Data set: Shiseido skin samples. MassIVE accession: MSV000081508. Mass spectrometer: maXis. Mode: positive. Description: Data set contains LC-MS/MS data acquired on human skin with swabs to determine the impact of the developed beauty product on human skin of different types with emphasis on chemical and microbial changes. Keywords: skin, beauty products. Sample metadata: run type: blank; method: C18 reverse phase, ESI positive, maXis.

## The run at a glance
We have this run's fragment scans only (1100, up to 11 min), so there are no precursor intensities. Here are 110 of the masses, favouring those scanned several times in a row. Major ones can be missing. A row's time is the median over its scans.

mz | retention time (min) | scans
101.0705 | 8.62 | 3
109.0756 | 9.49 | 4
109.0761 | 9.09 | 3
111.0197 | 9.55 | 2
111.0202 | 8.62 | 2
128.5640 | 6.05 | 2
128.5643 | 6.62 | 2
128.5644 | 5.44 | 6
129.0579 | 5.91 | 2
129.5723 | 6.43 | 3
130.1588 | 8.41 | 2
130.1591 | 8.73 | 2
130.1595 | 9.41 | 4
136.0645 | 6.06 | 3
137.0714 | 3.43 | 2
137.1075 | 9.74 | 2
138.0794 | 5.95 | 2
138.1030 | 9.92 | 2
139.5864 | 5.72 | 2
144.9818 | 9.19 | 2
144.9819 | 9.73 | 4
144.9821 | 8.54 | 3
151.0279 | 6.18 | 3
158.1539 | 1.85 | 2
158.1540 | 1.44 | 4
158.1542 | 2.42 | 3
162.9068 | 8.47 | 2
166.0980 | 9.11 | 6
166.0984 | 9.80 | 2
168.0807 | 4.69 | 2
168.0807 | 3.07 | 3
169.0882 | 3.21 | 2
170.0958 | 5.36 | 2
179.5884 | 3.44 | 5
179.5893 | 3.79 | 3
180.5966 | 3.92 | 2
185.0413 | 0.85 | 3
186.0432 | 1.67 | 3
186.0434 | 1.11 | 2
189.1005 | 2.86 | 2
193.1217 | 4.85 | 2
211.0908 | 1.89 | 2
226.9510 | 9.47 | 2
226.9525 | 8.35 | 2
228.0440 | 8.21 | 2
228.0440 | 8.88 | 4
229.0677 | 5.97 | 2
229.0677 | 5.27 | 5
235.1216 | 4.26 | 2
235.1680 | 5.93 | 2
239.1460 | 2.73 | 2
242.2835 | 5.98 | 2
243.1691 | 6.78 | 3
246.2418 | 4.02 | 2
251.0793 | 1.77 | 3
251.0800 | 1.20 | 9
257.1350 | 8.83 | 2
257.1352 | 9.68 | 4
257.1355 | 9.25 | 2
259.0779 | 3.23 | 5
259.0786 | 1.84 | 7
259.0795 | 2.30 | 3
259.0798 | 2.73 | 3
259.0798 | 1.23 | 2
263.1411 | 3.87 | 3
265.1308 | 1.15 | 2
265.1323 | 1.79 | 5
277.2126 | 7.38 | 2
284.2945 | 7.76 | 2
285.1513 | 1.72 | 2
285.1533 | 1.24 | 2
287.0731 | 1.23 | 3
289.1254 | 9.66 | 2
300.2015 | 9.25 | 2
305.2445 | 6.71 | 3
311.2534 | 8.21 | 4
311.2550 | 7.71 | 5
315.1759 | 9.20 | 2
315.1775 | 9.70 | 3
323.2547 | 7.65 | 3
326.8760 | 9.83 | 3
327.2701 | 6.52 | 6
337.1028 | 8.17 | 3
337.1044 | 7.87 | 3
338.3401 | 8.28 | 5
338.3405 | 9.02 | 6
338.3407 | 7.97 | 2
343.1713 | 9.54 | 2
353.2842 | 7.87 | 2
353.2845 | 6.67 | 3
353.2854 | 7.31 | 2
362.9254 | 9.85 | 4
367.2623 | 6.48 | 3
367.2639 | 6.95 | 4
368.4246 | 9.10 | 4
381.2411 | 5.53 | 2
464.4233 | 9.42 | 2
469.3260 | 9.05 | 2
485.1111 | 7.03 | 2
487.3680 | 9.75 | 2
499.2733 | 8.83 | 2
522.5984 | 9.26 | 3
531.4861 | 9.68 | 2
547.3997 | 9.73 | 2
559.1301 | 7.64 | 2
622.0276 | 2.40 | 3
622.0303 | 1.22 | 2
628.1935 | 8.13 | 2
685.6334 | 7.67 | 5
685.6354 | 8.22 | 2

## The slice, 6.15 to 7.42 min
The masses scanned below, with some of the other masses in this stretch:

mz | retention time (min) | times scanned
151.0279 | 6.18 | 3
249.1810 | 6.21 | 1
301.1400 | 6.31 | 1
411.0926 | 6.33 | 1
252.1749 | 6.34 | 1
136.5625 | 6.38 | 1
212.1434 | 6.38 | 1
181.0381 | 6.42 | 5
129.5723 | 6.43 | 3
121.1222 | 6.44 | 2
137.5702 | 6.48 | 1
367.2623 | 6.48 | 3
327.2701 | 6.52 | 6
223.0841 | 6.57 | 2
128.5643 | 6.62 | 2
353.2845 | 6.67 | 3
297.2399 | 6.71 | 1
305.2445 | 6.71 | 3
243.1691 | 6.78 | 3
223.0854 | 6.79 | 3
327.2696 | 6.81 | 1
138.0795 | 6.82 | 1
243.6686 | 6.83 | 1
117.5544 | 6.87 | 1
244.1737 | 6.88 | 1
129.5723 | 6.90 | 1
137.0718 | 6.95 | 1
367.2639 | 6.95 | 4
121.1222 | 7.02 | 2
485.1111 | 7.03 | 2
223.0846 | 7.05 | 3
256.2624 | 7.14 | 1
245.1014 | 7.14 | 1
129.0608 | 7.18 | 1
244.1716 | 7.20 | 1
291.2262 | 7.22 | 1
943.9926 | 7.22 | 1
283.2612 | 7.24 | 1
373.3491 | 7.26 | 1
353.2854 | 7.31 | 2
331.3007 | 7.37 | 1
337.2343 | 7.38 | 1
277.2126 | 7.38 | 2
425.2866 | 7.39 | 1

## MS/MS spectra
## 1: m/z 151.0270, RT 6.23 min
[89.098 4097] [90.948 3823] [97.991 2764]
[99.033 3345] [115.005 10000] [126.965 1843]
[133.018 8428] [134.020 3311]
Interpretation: Mass differences fit 2 H2O to 115.005.

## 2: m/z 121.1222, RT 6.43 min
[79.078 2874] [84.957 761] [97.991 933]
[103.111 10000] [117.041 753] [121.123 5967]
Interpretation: Mass differences fit H2O to 103.111. Small ions: 103.111 C6H15O+.

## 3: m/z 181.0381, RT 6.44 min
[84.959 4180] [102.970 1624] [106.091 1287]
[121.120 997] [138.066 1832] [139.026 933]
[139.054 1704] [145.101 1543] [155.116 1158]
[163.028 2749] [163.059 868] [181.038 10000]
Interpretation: Mass differences fit H2O to 163.028, C2H2O to 139.026.

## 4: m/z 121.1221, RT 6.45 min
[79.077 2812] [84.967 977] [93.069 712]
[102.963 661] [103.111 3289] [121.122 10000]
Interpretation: Mass differences fit H2O to 103.111. Small ions: 103.111 C6H15O+.

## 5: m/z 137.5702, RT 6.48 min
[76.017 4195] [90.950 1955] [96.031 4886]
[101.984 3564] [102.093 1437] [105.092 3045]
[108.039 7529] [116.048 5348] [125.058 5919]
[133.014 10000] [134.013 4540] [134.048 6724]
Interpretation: Unassigned.

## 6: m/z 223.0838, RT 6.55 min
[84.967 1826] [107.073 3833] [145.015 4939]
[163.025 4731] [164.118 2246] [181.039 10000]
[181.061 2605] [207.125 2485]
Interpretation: Reads as metal adduct ion. This scan alone may not settle the call. Confidence 0.81.

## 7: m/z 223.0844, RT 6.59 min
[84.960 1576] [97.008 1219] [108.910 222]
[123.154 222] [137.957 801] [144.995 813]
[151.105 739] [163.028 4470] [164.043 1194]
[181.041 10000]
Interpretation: Reads as metal adduct ion. Confidence 0.83.

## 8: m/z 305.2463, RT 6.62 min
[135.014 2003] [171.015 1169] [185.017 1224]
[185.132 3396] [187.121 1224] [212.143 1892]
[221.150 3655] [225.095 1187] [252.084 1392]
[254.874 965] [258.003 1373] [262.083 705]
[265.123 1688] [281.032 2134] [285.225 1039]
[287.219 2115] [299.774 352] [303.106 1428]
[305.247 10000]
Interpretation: Tentative composition C18H34NaO2+. Another ion of the same compound would help confirm this. Much of the strong signal is not assigned to this ion.

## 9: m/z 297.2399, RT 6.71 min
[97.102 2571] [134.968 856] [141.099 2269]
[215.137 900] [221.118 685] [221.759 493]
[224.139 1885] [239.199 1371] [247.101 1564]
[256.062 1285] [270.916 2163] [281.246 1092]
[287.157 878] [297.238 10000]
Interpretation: Composition C16H34NaO3+; not identified further. Another ion of the same compound would help confirm this.

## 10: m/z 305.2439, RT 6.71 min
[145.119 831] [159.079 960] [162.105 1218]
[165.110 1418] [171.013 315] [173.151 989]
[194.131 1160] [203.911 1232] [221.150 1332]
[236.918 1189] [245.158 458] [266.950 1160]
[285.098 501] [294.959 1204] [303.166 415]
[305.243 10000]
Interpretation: Tentative composition C18H34NaO2+. Another ion of the same compound would help confirm this.

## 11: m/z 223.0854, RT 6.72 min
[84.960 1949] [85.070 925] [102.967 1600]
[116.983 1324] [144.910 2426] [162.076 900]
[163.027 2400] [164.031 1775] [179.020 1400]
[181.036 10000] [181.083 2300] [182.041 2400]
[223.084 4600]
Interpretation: Reads as metal adduct ion. This scan alone may not settle the call. Confidence 0.81.

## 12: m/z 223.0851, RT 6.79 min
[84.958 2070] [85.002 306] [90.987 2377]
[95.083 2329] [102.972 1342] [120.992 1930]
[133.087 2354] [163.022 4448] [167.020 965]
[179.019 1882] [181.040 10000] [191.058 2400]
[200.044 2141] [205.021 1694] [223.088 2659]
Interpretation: Mass differences fit CH4O to 191.058, C3H6 to 181.040.

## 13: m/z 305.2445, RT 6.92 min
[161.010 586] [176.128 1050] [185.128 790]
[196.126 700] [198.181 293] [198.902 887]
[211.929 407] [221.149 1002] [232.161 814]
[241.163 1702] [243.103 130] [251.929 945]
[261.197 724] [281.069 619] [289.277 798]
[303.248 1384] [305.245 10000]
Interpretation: Tentative composition C18H34NaO2+. Another ion of the same compound would help confirm this.

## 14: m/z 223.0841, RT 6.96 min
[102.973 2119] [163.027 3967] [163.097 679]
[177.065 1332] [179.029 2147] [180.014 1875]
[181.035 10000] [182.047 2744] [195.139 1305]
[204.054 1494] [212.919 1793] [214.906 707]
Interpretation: Ranked ion formulas (unconfirmed): C9H11N4O3+ 0.17.

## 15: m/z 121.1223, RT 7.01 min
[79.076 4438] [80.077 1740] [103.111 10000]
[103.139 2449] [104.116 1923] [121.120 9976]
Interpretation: Mass differences fit H2O to 103.111, C3H6 to 79.076. Small ions: 103.111 C6H15O+.

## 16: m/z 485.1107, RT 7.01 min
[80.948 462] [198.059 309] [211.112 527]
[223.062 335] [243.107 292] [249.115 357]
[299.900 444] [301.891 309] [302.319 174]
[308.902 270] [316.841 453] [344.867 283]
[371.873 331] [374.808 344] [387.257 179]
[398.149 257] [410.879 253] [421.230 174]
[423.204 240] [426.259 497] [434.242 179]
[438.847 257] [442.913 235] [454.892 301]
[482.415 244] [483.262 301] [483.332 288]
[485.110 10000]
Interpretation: Tentative composition C23H21F3N2NaO3S+. Another ion of the same compound would help confirm this.

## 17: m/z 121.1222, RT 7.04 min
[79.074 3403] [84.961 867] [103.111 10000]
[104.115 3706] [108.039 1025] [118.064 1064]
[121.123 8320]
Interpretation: Mass differences fit H2O to 103.111. Small ions: 103.111 C6H15O+.

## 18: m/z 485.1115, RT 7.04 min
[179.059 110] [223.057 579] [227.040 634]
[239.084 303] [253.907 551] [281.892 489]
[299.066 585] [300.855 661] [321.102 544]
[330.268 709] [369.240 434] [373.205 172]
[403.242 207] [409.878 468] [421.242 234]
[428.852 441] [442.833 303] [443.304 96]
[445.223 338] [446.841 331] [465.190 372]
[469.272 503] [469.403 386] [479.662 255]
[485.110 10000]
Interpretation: Tentative composition C23H21F3N2NaO3S+. Another ion of the same compound would help confirm this.

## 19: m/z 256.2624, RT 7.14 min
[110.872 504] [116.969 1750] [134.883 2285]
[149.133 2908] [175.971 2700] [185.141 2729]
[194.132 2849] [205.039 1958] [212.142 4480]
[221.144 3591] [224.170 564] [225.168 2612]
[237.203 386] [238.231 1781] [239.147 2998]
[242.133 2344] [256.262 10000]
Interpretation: Tentative composition C16H34NO+. This scan alone may not settle the call. Much of the strong signal is not assigned to this ion.

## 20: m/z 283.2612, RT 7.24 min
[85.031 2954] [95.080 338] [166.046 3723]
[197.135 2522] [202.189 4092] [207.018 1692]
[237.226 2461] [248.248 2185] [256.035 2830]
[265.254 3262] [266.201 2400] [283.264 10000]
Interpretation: Composition C18H35O2+; not identified further. This scan alone may not settle the call. Much of the strong signal is not assigned to this ion.

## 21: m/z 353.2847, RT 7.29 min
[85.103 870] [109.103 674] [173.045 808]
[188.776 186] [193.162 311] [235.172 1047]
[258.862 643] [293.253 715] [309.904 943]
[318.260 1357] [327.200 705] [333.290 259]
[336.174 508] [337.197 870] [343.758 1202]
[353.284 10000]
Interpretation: Small ions: 109.103 C8H13+, 85.103 C6H13+.

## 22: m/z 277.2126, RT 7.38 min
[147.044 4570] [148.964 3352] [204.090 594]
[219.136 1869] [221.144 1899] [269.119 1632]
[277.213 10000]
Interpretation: Tentative composition C16H30NaO2+. Another ion of the same compound would help confirm this.

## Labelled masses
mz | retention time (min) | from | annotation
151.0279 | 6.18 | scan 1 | unlabelled
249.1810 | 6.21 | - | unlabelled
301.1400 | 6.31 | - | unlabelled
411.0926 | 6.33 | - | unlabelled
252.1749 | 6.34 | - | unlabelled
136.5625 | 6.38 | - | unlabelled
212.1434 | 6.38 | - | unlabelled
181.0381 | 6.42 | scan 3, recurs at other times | unlabelled (perhaps background, or a peak's tail)
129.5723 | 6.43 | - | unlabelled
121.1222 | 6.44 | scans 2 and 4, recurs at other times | unlabelled (perhaps background, or a peak's tail)
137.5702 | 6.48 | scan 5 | unlabelled
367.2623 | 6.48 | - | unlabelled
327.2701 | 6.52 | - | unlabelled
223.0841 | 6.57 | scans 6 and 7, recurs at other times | probably a metal adduct ion (perhaps background, or a peak's tail)
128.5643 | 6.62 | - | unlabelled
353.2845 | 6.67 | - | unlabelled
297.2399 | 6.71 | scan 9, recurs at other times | probably C16H34NaO3+ (perhaps background, or a peak's tail)
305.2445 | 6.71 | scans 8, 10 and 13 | tentatively C18H34NaO2+ (the spectrum may be mixed)
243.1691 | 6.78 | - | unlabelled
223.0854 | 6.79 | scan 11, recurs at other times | probably a metal adduct ion (perhaps background, or a peak's tail)
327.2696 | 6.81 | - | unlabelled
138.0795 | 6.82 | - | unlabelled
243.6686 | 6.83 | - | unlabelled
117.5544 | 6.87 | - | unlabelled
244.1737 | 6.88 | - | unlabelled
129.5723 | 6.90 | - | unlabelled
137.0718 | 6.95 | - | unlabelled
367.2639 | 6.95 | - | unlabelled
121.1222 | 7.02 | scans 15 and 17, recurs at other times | unlabelled (perhaps background, or a peak's tail)
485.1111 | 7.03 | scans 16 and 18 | tentatively C23H21F3N2NaO3S+
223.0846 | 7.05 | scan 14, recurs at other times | unlabelled (perhaps background, or a peak's tail)
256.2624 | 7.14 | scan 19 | tentatively C16H34NO+ (the spectrum may be mixed)
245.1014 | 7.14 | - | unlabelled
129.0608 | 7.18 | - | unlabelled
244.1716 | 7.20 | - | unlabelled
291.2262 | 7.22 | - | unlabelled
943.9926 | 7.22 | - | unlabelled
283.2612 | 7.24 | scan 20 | probably C18H35O2+ (the spectrum may be mixed)
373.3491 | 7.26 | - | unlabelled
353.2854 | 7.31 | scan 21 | unlabelled
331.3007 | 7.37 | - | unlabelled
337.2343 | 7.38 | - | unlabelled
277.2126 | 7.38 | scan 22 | tentatively C16H30NaO2+
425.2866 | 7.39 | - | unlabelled